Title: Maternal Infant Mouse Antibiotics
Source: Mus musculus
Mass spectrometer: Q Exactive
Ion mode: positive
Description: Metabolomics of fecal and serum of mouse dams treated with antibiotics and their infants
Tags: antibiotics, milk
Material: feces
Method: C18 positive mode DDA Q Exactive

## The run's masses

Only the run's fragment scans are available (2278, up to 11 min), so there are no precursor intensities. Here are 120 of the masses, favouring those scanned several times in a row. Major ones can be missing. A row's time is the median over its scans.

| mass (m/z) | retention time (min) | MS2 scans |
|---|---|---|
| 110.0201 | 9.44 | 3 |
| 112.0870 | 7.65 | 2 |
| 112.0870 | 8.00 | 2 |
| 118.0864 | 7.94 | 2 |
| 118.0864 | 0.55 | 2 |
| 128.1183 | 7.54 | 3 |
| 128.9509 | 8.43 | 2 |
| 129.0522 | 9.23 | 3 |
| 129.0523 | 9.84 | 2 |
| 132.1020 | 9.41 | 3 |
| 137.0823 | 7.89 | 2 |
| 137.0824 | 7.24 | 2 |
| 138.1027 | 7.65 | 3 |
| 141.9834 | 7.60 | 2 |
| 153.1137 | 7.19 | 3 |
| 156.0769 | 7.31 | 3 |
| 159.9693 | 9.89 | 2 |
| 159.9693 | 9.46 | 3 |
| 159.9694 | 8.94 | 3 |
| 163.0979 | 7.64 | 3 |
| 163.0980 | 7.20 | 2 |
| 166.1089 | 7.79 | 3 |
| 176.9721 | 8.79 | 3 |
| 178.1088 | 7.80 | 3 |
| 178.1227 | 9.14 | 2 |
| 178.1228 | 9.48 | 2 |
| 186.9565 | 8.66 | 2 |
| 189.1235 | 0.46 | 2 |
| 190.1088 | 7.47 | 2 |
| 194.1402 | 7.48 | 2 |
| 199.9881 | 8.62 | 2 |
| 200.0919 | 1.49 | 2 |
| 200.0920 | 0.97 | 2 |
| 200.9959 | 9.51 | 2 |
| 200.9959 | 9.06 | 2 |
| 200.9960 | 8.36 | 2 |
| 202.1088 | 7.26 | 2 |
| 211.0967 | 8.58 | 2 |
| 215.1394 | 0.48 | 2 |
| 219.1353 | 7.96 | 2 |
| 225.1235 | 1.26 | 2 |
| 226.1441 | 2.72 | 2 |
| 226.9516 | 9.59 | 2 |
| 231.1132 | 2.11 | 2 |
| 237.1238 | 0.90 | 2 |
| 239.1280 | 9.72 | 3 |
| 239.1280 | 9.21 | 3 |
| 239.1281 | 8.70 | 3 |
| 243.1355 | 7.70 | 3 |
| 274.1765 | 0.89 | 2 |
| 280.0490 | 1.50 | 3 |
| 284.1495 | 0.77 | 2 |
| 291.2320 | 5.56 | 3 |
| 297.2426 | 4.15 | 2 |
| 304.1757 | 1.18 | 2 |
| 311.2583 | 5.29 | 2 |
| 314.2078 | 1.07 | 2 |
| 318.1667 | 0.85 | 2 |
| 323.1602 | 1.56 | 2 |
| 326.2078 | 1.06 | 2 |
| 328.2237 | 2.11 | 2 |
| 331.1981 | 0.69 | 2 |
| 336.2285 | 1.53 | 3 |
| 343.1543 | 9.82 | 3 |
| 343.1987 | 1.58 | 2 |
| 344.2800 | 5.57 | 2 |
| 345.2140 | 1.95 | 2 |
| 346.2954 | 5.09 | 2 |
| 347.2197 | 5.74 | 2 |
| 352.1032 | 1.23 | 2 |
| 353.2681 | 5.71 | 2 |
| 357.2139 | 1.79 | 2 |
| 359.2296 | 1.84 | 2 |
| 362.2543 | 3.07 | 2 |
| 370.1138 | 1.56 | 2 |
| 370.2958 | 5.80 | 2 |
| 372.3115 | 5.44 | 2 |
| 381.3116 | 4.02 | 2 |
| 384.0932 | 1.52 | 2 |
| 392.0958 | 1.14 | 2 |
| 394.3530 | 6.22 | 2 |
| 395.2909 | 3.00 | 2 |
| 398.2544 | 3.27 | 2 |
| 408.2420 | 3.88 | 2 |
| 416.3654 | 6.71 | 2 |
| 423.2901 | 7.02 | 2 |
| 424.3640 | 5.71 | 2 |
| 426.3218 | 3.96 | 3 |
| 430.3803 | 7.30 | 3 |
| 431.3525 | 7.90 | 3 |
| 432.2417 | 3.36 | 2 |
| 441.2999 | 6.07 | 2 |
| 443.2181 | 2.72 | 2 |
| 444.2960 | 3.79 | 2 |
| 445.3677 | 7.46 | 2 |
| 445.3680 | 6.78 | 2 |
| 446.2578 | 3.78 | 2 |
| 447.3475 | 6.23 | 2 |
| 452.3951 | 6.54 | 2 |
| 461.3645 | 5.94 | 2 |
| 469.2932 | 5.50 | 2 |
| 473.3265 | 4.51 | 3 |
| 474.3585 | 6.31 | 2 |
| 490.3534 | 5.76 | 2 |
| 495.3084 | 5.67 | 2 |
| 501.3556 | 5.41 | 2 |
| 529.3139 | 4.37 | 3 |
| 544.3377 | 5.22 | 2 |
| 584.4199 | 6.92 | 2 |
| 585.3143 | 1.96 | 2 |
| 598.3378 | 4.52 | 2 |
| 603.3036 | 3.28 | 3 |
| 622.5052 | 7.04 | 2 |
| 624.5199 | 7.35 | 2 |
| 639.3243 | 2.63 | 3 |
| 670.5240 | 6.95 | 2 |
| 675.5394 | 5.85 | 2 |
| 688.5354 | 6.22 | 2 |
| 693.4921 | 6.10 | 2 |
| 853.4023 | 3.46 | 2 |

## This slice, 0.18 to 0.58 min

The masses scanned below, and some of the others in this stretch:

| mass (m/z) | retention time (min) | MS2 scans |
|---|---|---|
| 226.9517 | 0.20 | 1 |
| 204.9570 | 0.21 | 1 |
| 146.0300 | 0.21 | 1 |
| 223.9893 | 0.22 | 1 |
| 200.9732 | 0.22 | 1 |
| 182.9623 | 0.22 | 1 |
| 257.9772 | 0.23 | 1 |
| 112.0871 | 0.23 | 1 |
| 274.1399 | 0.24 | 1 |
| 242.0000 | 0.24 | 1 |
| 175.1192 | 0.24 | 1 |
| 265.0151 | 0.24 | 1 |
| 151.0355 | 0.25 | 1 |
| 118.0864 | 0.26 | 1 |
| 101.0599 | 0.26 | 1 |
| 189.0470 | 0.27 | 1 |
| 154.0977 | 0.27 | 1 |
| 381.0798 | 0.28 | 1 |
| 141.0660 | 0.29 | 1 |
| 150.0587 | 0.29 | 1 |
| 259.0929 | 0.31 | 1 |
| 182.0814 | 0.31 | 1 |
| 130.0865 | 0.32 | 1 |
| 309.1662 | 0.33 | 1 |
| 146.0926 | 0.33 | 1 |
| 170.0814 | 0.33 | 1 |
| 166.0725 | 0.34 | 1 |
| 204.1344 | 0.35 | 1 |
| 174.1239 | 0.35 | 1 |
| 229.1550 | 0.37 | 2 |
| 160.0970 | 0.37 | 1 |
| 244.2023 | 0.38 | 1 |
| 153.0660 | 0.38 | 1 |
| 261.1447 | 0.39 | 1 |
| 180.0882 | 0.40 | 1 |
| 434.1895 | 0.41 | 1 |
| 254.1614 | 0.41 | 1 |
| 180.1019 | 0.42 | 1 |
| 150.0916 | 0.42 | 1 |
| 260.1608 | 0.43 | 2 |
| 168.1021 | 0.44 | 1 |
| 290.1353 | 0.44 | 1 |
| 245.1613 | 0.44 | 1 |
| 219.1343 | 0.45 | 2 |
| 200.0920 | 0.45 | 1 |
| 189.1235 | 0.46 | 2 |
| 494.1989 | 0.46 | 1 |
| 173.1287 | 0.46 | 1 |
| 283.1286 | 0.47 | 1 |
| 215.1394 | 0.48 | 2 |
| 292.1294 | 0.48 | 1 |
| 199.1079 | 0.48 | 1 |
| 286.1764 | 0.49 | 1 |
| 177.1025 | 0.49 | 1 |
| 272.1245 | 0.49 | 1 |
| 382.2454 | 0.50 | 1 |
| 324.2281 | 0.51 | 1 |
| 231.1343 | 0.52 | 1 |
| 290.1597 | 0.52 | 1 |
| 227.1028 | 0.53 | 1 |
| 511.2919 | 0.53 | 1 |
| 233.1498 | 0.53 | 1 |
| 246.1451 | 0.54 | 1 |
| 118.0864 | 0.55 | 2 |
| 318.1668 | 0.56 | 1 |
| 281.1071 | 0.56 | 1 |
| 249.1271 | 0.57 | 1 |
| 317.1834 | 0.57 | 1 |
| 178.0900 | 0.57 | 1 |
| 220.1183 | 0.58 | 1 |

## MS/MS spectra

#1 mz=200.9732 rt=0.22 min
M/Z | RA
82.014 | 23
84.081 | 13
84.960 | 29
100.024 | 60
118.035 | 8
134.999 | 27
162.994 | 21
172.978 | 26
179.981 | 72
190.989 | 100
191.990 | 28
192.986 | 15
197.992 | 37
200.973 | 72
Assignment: Reads as inorganic or metal-containing ion. This scan alone may not settle the call. Estimated probability 0.74.

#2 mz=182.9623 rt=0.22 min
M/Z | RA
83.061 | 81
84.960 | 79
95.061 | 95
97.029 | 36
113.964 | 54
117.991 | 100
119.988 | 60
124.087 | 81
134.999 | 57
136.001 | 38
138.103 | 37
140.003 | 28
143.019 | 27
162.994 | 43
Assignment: Not annotated.

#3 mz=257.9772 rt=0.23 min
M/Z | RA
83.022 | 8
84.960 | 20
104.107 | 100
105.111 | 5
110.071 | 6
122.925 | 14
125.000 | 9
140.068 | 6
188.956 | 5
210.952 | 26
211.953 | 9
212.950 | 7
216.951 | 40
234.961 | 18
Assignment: Reads as inorganic or metal-containing ion. This scan alone may not settle the call. Estimated probability 0.78.

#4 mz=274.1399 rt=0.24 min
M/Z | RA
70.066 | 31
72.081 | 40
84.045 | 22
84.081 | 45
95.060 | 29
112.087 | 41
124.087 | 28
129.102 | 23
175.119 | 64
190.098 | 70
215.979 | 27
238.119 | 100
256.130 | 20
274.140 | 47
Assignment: Ion C11H20N3O5+, likely [M+H]+ of C11H19N3O5; structure open. Estimated probability 0.93.
Annotated peaks:
  70.066: C4H8N+
  72.081: C4H10N+
  84.045: C4H6NO+ (C7H14N2O4 lost)
  84.081: C5H10N+ (C6H10N2O5 lost)
  95.060: C5H7N2+ (C6H13NO5 lost)
  112.087: C5H10N3+ (C6H10O5 lost)
  124.087: C6H10N3+ (C5H10O5 lost)
  129.102: C6H13N2O+ (C5H7NO4 lost)
  190.098: C10H12N3O+
  238.119: C11H16N3O3+ (2 H2O lost)
  256.130: C11H18N3O4+ (H2O lost)
  274.140: C11H20N3O5+ (precursor)

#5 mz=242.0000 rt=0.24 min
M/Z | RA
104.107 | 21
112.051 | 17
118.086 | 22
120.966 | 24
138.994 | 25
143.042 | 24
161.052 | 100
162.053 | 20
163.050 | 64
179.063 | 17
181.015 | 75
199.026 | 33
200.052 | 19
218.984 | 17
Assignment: Reads as inorganic or metal-containing ion. This scan alone may not settle the call. Estimated probability 0.78.

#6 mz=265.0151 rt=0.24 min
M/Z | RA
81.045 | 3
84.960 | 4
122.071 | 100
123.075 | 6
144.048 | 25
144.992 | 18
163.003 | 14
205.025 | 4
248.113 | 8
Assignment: Reads as inorganic or metal-containing ion. This scan alone may not settle the call. Estimated probability 0.73.

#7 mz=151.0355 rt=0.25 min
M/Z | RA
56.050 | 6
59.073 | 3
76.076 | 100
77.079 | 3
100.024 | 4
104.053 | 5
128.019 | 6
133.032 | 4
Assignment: Reads as magnesium adduct ion (MgC5H7N2O2+). This scan alone may not settle the call. Estimated probability 0.77.

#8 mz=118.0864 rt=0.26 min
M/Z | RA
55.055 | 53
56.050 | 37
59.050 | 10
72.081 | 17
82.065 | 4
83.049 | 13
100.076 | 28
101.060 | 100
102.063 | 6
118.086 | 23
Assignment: Formula C5H11NO2, ion [M+H]+. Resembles 5-aminopentanoate (OC(=O)CCCCN) but not peak for peak; possibly an isomer. The isomer 3-Amino-2,2-dimethylpropanoic acid (CC(C)(CN)C(=O)O) fits about as well. Belongs to Organic acids and derivatives > Carboxylic acids and derivatives.
Annotated peaks:
  55.055: C4H7+ (CH5NO2 lost)
  56.050: C3H6N+ (C2H6O2 lost)
  59.050: C3H7O+ (C2H5NO lost)
  72.081: C4H10N+ (CH2O2 lost)
  82.065: C5H8N+ (2 H2O lost)
  83.049: C5H7O+ (H2O + NH3 lost)
  100.076: C5H10NO+ (H2O lost)
  101.060: C5H9O2+ (NH3 lost)
  118.086: C5H12NO2+ (precursor)

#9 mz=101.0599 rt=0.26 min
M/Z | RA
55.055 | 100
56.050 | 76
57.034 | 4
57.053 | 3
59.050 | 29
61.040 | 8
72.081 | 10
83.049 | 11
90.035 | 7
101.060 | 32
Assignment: Elutes with scan 8, and the two masses fit one molecule, C5H11NO2, as [M+H]+ there and [M+H-NH3]+ here. So this ion is probably C5H9O2+.
Candidates for C5H8O2 [M+H]+, with the chance of each:
  49% 5-valerolactone, O=C1CCCCO1
  5% 4-pentenoic acid, C=CCCC(=O)O
  5% Gamma-Valerolactone, CC1CCC(=O)O1
  3% Glutaraldehyde, O=CCCCC=O
  38% other
Annotated peaks:
  55.055: C4H7+ (CH2O2 lost)
  59.050: C3H7O+ (C2H2O lost)
  83.049: C5H7O+ (H2O lost)
  101.060: C5H9O2+ (precursor)

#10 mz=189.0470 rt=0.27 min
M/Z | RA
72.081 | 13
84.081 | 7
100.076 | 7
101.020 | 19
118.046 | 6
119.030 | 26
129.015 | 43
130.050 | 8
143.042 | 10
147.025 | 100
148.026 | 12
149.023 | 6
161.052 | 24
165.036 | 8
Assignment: Reads as magnesium adduct ion (MgC3H9N4O4+). Estimated probability 0.70.

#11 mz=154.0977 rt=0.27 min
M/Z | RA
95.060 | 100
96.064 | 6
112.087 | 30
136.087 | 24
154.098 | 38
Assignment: Composition C7H12N3O+; not identified further. Estimated probability 1.00.
Annotated peaks:
  95.060: C5H7N2+ (C2H5NO lost)
  112.087: C5H10N3+ (C2H2O lost)
  136.087: C7H10N3+ (H2O lost)
  154.098: C7H12N3O+ (precursor)

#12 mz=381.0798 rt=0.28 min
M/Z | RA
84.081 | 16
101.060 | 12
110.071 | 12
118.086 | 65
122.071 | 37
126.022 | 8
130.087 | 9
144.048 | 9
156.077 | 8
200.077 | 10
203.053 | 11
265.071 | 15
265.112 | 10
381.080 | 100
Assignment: Low-mass fragments fit 156.077 C6H10N3O2+, 130.087 C6H12NO2+, 122.071 C6H8N3+, 118.086 C5H12NO2+, 110.071 C5H8N3+, 101.060 C5H9O2+, 84.081 C5H10N+.

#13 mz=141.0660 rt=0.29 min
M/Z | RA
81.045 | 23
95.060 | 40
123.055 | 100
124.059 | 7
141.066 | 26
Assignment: Tentatively imidazole propionate, O=C(O)CCc1c[nH]cn1 (C6H8N2O2, [M+H]+). Estimated probability 0.53. Class: Azoles.
Candidates for C6H8N2O2 [M+H]+, with the chance of each:
  53% imidazole propionate, O=C(O)CCc1c[nH]cn1
  5% 2-(1,2-dihydropyrazin-2-yl)acetic acid, O=C(O)CC1C=NC=CN1
  42% other
Annotated peaks:
  81.045: C4H5N2+ (C2H4O2 lost)
  95.060: C5H7N2+ (CH2O2 lost)
  123.055: C6H7N2O+ (H2O lost)
  141.066: C6H9N2O2+ (precursor)

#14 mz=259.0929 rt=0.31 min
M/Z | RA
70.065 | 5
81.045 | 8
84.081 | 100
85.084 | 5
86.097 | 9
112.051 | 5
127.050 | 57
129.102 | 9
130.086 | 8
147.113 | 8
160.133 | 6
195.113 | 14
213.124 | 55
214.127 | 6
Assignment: Ion C10H15N2O6+, likely [M+H]+ of C10H14N2O6; structure open. Estimated probability 0.75.
Annotated peaks:
  70.065: C4H8N+ (C6H7NO6 lost)
  81.045: C4H5N2+ (C6H10O6 lost)
  84.081: C5H10N+ (C5H5NO6 lost)
  86.097: C5H12N+ (C5H3NO6 lost)
  127.050: C5H7N2O2+ (C5H8O4 lost)
  129.102: C6H13N2O+ (C4H2O5 lost)
  130.086: C6H12NO2+ (C4H3NO4 lost)

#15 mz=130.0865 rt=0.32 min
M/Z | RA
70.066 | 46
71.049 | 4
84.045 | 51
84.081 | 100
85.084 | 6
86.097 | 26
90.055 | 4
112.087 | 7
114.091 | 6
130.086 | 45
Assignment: Composition C6H12NO2+; not identified further. Estimated probability 1.00. Class: Carboxylic acids and derivatives.
Annotated peaks:
  70.066: C4H8N+ (C2H4O2 lost)
  84.045: C4H6NO+ (C2H6O lost)
  84.081: C5H10N+ (CH2O2 lost)
  86.097: C5H12N+ (CO2 lost)
  130.086: C6H12NO2+ (precursor)

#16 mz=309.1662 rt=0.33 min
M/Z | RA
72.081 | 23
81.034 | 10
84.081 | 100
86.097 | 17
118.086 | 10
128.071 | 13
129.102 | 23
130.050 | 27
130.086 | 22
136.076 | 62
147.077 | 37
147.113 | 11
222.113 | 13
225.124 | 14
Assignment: Ion C12H25N2O7+, likely [M+H]+ of C12H24N2O7; structure open. Estimated probability 0.86.
Annotated peaks:
  72.081: C4H10N+
  81.034: C5H5O+
  84.081: C5H10N+
  86.097: C5H12N+
  118.086: C5H12NO2+ (C7H13NO5 lost)
  128.071: C6H10NO2+ (C6H15NO5 lost)
  129.102: C6H13N2O+ (C6H12O6 lost)
  130.050: C5H8NO3+ (C7H17NO4 lost)
  130.086: C6H12NO2+ (C6H13NO5 lost)
  136.076: C8H10NO+
  147.077: C5H11N2O3+ (C7H14O4 lost)
  147.113: C6H15N2O2+ (C6H10O5 lost)
  225.124: C11H17N2O3+

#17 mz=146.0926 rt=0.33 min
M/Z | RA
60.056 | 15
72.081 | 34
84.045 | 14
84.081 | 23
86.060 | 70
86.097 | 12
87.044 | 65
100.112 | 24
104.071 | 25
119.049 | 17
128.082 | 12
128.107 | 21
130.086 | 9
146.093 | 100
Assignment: Ion C5H12N3O2+, likely [M+H]+ of C5H11N3O2; structure open. Estimated probability 0.95. Class: Carboxylic acids and derivatives.
Candidates for C5H11N3O2 [M+H]+, with the chance of each:
  42% 4-guanidinobutanoic acid, NC(N)=NCCCC(=O)O
  9% 4-(hydrazinylmethylideneamino)butanoic acid, NN=CNCCCC(=O)O
  49% other
Annotated peaks:
  72.081: C4H10N+ (CH2N2O2 lost)
  84.045: C4H6NO+ (CH6N2O lost)
  86.060: C4H8NO+ (CH4N2O lost)
  87.044: C4H7O2+ (CH5N3 lost)
  104.071: C4H10NO2+ (CH2N2 lost)
  128.082: C5H10N3O+ (H2O lost)
  146.093: C5H12N3O2+ (precursor)

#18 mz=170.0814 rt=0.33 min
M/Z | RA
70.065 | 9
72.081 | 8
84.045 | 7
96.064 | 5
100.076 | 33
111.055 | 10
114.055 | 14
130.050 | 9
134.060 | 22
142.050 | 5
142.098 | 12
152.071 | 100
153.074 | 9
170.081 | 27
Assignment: Composition C8H12NO3+; not identified further. Estimated probability 1.00.
Annotated peaks:
  70.065: C4H8N+ (C4H4O3 lost)
  72.081: C4H10N+ (C4H2O3 lost)
  84.045: C4H6NO+ (C4H6O2 lost)
  100.076: C5H10NO+ (C3H2O2 lost)
  114.055: C5H8NO2+ (C3H4O lost)
  130.050: C5H8NO3+ (C3H4 lost)
  134.060: C8H8NO+ (2 H2O lost)
  142.050: C6H8NO3+ (C2H4 lost)
  152.071: C8H10NO2+ (H2O lost)
  170.081: C8H12NO3+ (precursor)

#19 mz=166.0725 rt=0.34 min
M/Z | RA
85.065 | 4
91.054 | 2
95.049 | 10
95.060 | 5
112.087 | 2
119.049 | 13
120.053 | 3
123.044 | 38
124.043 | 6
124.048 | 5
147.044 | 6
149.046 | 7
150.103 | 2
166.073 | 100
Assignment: Ion formula probably C6H8N5O+.

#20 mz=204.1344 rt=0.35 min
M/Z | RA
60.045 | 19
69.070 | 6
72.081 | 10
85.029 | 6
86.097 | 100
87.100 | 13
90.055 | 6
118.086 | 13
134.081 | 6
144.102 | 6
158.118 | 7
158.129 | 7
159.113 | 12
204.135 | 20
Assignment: Ion C8H18N3O3+, likely [M+H]+ of C8H17N3O3; structure open. Estimated probability 0.90.
Annotated peaks:
  60.045: C2H6NO+ (C6H12N2O2 lost)
  69.070: C5H9+ (C3H9N3O3 lost)
  72.081: C4H10N+ (C4H8N2O3 lost)
  85.029: C4H5O2+ (C4H13N3O lost)
  86.097: C5H12N+ (C3H6N2O3 lost)
  90.055: C3H8NO2+ (C5H10N2O lost)
  118.086: C5H12NO2+ (C3H6N2O lost)
  134.081: C5H12NO3+ (C3H6N2 lost)
  144.102: C7H14NO2+ (CH4N2O lost)
  158.129: C7H16N3O+ (CH2O2 lost)
  159.113: C7H15N2O2+ (CH3NO lost)
  204.135: C8H18N3O3+ (precursor)

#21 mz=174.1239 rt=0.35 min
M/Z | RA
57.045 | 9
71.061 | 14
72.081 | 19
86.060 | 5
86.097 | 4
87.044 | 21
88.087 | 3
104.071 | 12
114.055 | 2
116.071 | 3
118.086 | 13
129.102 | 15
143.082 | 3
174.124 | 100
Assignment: Ion C7H16N3O2+, likely [M+H]+ of C7H15N3O2; structure open. Estimated probability 0.81. Class: Carboxylic acids and derivatives.
Candidates for C7H15N3O2 [M+H]+, with the chance of each:
  5% CN=C(N)NC(C(=O)O)C(C)C (in silico)
  4% CN=C(NC)NCCCC(=O)O (in silico)
  4% NIO, CC(=N)NCCCC(N)C(=O)O
  87% other
Annotated peaks:
  57.045: C2H5N2+ (C5H11NO2 lost)
  71.061: C3H7N2+ (C4H9NO2 lost)
  72.081: C4H10N+ (C3H6N2O2 lost)
  86.060: C4H8NO+ (C3H8N2O lost)
  86.097: C5H12N+ (C2H4N2O2 lost)
  87.044: C4H7O2+ (C3H9N3 lost)
  88.087: C3H10N3+ (C4H6O2 lost)
  104.071: C4H10NO2+ (C3H6N2 lost)
  114.055: C5H8NO2+ (C2H8N2 lost)
  116.071: C5H10NO2+ (C2H6N2 lost)
  118.086: C5H12NO2+ (C2H4N2 lost)
  129.102: C6H13N2O+ (CH3NO lost)
  143.082: C6H11N2O2+ (CH5N lost)
  174.124: C7H16N3O2+ (precursor)

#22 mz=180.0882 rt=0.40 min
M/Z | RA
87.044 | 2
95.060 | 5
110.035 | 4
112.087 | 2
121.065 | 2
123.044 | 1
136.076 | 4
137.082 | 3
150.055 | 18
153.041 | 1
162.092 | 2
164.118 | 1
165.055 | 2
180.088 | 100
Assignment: Ion formula probably C7H10N5O+. This spectrum alone may not be enough to confirm it.

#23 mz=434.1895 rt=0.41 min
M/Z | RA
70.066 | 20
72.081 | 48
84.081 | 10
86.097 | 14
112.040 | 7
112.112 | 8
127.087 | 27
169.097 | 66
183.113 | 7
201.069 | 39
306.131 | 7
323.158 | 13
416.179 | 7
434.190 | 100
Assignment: Ion C17H32N5O4S2+, likely [M+H]+ of C17H31N5O4S2; structure open. Estimated probability 0.86. Class: Carboxylic acids and derivatives.
Annotated peaks:
  70.066: C4H8N+
  72.081: C4H10N+
  84.081: C5H10N+
  86.097: C5H12N+
  112.040: C5H6NO2+
  112.112: C7H14N+
  127.087: C6H11N2O+
  169.097: C8H13N2O2+
  183.113: C9H15N2O2+
  306.131: C12H24N3O2S2+ (C5H8N2O2 lost)
  323.158: C12H27N4O2S2+ (C5H5NO2 lost)
  416.179: C17H30N5O3S2+ (H2O lost)
  434.190: C17H32N5O4S2+ (precursor)

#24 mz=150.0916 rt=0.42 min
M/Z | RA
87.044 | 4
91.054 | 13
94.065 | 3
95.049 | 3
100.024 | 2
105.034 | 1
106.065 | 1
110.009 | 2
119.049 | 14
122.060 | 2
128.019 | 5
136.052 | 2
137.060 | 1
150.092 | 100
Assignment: Composition C9H12NO+; not identified further. Estimated probability 0.98.
Candidates for C9H13NO2 [M+H-H2O]+, with the chance of each:
  22% 3-methoxytyramine, COc1cc(CCN)ccc1O
  78% other
Annotated peaks:
  91.054: C7H7+ (C2H5NO lost)
  94.065: C6H8N+ (C3H4O lost)
  95.049: C6H7O+ (C3H5N lost)
  105.034: C7H5O+ (C2H7N lost)
  106.065: C7H8N+ (C2H4O lost)
  119.049: C8H7O+ (CH5N lost)
  122.060: C7H8NO+ (C2H4 lost)
  150.092: C9H12NO+ (precursor)

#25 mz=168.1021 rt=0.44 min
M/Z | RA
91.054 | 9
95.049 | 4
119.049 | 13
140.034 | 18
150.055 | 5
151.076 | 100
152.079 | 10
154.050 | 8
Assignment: Composition C9H14NO2+; not identified further. Estimated probability 1.00. Class: Phenols.
Annotated peaks:
  91.054: C7H7+ (C2H7NO2 lost)
  119.049: C8H7O+
  151.076: C9H11O2+ (NH3 lost)

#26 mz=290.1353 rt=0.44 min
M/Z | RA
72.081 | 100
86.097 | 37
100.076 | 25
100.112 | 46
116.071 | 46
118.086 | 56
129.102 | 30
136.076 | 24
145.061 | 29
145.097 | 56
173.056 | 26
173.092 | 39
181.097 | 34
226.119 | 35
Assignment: Ion C11H20N3O6+, likely [M+H]+ of C11H19N3O6; structure open. Estimated probability 0.94.
Candidates for C11H19N3O6 [M+H]+, with the chance of each:
  40% Asp-Gly-Val, CC(C)C(NC(=O)CNC(=O)C(N)CC(=O)O)C(=O)O
  4% Gly-Asp-Val, CC(C)C(NC(=O)C(CC(=O)O)NC(=O)CN)C(=O)O
  56% other
Annotated peaks:
  72.081: C4H10N+
  86.097: C5H12N+
  100.076: C5H10NO+ (C6H10N2O5 lost)
  100.112: C6H14N+ (C5H6N2O6 lost)
  116.071: C5H10NO2+ (C6H10N2O4 lost)
  118.086: C5H12NO2+ (C6H8N2O4 lost)
  129.102: C6H13N2O+ (C5H7NO5 lost)
  136.076: C8H10NO+ (C3H10N2O5 lost)
  145.061: C5H9N2O3+ (C6H11NO3 lost)
  145.097: C6H13N2O2+ (C5H7NO4 lost)
  173.056: C6H9N2O4+ (C5H11NO2 lost)
  173.092: C7H13N2O3+ (C4H7NO3 lost)
  181.097: C9H13N2O2+ (C2H7NO4 lost)
  226.119: C10H16N3O3+ (CH2O2 + H2O lost)

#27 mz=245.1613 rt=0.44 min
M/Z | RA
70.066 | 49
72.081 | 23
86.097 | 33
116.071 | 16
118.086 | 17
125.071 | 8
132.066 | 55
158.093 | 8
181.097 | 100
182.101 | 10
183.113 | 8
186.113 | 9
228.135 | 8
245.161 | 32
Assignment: Ion C10H21N4O3+, likely [M+H]+ of C10H20N4O3; structure open. Estimated probability 0.76. Class: Carboxylic acids and derivatives.
Annotated peaks:
  70.066: C4H8N+ (C6H13N3O3 lost)
  72.081: C4H10N+ (C6H11N3O3 lost)
  86.097: C5H12N+ (C5H9N3O3 lost)
  116.071: C5H10NO2+ (C5H11N3O lost)
  118.086: C5H12NO2+ (C5H9N3O lost)
  125.071: C6H9N2O+ (C4H12N2O2 lost)
  132.066: C5H10NO3+ (C5H11N3 lost)
  158.093: C6H12N3O2+ (C4H9NO lost)
  181.097: C9H13N2O2+
  183.113: C9H15N2O2+ (CH6N2O lost)
  186.113: C9H16NO3+ (CH5N3 lost)
  228.135: C10H18N3O3+ (NH3 lost)
  245.161: C10H21N4O3+ (precursor)

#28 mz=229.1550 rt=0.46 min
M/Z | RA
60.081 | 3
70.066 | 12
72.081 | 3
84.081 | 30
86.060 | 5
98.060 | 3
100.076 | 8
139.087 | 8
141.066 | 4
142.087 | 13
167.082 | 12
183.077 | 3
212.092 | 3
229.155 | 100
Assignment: Ion C11H21N2O3+, likely [M+H]+ of C11H20N2O3; structure open. Estimated probability 0.76.
Annotated peaks:
  60.081: C3H10N+ (C8H11NO3 lost)
  70.066: C4H8N+ (C7H13NO3 lost)
  72.081: C4H10N+ (C7H11NO3 lost)
  84.081: C5H10N+ (C6H11NO3 lost)
  86.060: C4H8NO+ (C7H13NO2 lost)
  98.060: C5H8NO+ (C6H13NO2 lost)
  100.076: C5H10NO+ (C6H11NO2 lost)
  139.087: C7H11N2O+ (C4H10O2 lost)
  141.066: C6H9N2O2+ (C5H12O lost)
  142.087: C7H12NO2+ (C4H9NO lost)
  167.082: C8H11N2O2+
  229.155: C11H21N2O3+ (precursor)

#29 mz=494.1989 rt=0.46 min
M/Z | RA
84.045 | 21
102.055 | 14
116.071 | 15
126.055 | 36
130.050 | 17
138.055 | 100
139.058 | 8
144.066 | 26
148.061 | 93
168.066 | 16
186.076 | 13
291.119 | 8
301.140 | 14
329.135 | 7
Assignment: [M+H]+ of C19H31N3O12; a weak lead is CC(=O)NC1C(O)OC(CO)C(O)C1OC(C)C(=O)NC(C)C(=O)NC(CCC(=O)O)C(=O)O or something close to it. Estimated probability 0.59.
Annotated peaks:
  84.045: C4H6NO+
  102.055: C4H8NO2+
  116.071: C5H10NO2+
  126.055: C6H8NO2+
  130.050: C5H8NO3+
  138.055: C7H8NO2+
  144.066: C6H10NO3+
  148.061: C5H10NO4+
  168.066: C8H10NO3+
  186.076: C8H12NO4+
  291.119: C11H19N2O7+
  301.140: C13H21N2O6+ (C6H11NO6 lost)
  329.135: C14H21N2O7+ (C5H11NO5 lost)

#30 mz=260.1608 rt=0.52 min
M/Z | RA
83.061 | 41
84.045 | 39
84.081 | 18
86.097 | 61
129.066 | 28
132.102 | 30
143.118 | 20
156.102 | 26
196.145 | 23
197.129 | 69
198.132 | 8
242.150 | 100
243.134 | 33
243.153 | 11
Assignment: Ion C11H22N3O4+, likely [M+H]+ of C11H21N3O4; structure open. Estimated probability 0.99. Class: Carboxylic acids and derivatives.
Candidates for C11H21N3O4 [M+H]+, with the chance of each:
  10% Gln-Ile, CCC(C)C(NC(=O)C(N)CCC(N)=O)C(=O)O
  6% Gln-Leu, CC(C)CC(NC(=O)C(N)CCC(N)=O)C(=O)O
  84% other
Annotated peaks:
  83.061: C4H7N2+ (C7H15NO4 lost)
  84.045: C4H6NO+ (C7H16N2O3 lost)
  84.081: C5H10N+ (C6H12N2O4 lost)
  86.097: C5H12N+ (C6H10N2O4 lost)
  129.066: C5H9N2O2+ (C6H13NO2 lost)
  132.102: C6H14NO2+ (C5H8N2O2 lost)
  143.118: C7H15N2O+ (C4H7NO3 lost)
  156.102: C8H14NO2+ (C3H8N2O2 lost)
  196.145: C10H18N3O+ (CH2O2 + H2O lost)
  197.129: C10H17N2O2+ (CH5NO2 lost)
  242.150: C11H20N3O3+ (H2O lost)
  243.134: C11H19N2O4+ (NH3 lost)

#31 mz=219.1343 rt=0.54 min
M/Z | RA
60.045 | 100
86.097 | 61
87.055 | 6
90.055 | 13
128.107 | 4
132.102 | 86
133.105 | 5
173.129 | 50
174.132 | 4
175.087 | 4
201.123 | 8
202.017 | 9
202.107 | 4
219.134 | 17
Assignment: Putatively Serylleucine (C9H18N2O4, [M+H]+): CC(C)CC(NC(=O)C(N)CO)C(=O)O No standard was run, so an isomer is possible. (Organic acids and derivatives > Carboxylic acids and derivatives).
Annotated peaks:
  60.045: C2H6NO+ (C7H13NO3 lost)
  86.097: C5H12N+ (C4H7NO4 lost)
  87.055: C3H7N2O+ (C6H12O3 lost)
  90.055: C3H8NO2+ (C6H11NO2 lost)
  128.107: C7H14NO+ (C2H5NO3 lost)
  132.102: C6H14NO2+ (C3H5NO2 lost)
  173.129: C8H17N2O2+ (CH2O2 lost)
  201.123: C9H17N2O3+ (H2O lost)
  202.107: C9H16NO4+ (NH3 lost)
  219.134: C9H19N2O4+ (precursor)

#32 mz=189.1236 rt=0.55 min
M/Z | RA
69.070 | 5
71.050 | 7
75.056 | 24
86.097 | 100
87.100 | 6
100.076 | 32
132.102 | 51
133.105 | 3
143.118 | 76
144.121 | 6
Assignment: Ion C8H17N2O3+, likely [M+H]+ of C8H16N2O3; structure open. Estimated probability 0.97. Class: Carboxylic acids and derivatives.
Candidates for C8H16N2O3 [M+H]+, with the chance of each:
  17% Gly-Ile, CCC(C)C(NC(=O)CN)C(=O)O
  9% Gly-Leu, CC(C)CC(NC(=O)CN)C(=O)O
  74% other
Annotated peaks:
  69.070: C5H9+ (C3H8N2O3 lost)
  71.050: C4H7O+ (C4H10N2O2 lost)
  75.056: C2H7N2O+ (C6H10O2 lost)
  86.097: C5H12N+ (C3H5NO3 lost)
  100.076: C5H10NO+ (C3H7NO2 lost)
  132.102: C6H14NO2+ (C2H3NO lost)
  143.118: C7H15N2O+ (CH2O2 lost)

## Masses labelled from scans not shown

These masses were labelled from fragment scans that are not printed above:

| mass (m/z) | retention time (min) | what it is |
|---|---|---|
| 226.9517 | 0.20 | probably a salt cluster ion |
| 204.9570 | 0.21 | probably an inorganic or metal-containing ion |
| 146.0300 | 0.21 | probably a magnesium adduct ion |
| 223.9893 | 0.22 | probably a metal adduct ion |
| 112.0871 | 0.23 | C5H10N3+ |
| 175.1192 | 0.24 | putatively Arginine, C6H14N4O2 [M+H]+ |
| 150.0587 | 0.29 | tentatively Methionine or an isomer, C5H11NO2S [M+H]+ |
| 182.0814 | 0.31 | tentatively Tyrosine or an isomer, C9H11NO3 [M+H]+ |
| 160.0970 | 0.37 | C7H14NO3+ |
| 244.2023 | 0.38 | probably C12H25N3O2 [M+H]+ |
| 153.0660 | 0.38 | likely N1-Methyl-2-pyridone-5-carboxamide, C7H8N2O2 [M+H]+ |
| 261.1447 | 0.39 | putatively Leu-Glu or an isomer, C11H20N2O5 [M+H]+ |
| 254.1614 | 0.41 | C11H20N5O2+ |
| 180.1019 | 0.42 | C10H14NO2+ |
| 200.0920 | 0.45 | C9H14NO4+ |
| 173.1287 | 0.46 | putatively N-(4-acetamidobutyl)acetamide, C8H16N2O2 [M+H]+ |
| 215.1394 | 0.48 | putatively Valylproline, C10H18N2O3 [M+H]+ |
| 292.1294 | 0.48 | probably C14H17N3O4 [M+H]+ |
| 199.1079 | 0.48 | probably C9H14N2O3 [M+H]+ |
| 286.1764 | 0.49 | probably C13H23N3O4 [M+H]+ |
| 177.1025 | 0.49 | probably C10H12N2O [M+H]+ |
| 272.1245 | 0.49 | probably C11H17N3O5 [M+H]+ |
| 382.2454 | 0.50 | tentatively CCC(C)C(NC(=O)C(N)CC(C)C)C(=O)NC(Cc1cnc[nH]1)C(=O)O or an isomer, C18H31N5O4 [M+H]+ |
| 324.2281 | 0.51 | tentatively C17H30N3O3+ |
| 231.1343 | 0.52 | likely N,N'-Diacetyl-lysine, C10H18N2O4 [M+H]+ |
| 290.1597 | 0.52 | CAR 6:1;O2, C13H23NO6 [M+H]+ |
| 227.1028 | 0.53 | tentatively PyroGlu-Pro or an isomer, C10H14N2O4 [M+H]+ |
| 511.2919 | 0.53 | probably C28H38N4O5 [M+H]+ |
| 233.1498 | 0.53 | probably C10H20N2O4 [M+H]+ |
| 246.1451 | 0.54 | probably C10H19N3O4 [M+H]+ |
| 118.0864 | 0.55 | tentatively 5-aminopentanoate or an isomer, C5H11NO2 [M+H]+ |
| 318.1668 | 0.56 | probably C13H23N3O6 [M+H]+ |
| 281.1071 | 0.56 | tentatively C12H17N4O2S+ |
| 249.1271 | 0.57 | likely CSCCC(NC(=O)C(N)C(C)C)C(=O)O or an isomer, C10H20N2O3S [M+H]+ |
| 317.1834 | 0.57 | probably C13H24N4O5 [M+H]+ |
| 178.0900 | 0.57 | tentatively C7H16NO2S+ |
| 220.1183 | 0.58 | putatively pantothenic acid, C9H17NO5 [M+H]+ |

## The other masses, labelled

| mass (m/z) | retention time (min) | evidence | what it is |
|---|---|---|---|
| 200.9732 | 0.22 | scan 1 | probably an inorganic or metal-containing ion |
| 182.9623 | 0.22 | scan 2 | unlabelled |
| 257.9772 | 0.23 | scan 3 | probably an inorganic or metal-containing ion |
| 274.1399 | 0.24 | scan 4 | probably C11H19N3O5 [M+H]+ |
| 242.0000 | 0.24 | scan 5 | probably an inorganic or metal-containing ion |
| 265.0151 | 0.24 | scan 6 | probably an inorganic or metal-containing ion |
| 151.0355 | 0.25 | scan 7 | probably a magnesium adduct ion |
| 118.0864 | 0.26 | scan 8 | tentatively 5-aminopentanoate or an isomer, C5H11NO2 [M+H]+ |
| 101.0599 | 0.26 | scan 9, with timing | probably [M+H-NH3]+ of the molecule that gives 118.0864 (tentatively 5-aminopentanoate or an isomer) |
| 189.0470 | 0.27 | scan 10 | probably a magnesium adduct ion |
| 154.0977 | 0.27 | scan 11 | C7H12N3O+ |
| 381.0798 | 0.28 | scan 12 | unlabelled |
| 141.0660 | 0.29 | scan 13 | tentatively imidazole propionate, C6H8N2O2 [M+H]+ |
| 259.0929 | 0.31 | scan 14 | probably C10H14N2O6 [M+H]+ |
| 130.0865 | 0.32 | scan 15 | C6H12NO2+ |
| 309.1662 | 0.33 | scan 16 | probably C12H24N2O7 [M+H]+ |
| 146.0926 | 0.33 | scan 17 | probably C5H11N3O2 [M+H]+ |
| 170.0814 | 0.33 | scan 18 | C8H12NO3+ |
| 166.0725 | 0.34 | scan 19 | tentatively C6H8N5O+ |
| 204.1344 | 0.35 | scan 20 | probably C8H17N3O3 [M+H]+ |
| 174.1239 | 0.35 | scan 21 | probably C7H15N3O2 [M+H]+ |
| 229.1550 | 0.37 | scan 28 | probably C11H20N2O3 [M+H]+ |
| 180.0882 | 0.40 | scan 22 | tentatively C7H10N5O+ |
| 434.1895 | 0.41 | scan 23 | probably C17H31N5O4S2 [M+H]+ |
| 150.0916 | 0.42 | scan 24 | C9H12NO+ |
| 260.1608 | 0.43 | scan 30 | probably C11H21N3O4 [M+H]+ |
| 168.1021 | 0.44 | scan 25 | C9H14NO2+ |
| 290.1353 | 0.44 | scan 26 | probably C11H19N3O6 [M+H]+ |
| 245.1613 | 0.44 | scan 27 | probably C10H20N4O3 [M+H]+ |
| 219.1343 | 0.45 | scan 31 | putatively Serylleucine or an isomer, C9H18N2O4 [M+H]+ |
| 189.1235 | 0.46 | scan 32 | probably C8H16N2O3 [M+H]+ |
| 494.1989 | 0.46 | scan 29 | tentatively CC(=O)NC1C(O)OC(CO)C(O)C1OC(C)C(=O)NC(C)C(=O)NC(CCC(=O)O)C(=O)O or an isomer, C19H31N3O12 [M+H]+ |
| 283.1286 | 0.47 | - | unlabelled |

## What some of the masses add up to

- At 0.26 min, 2 masses probably come from one molecule, tentatively 5-aminopentanoate or an isomer (C5H11NO2): 118.0864 [M+H]+ and 101.0599 [M+H-NH3]+.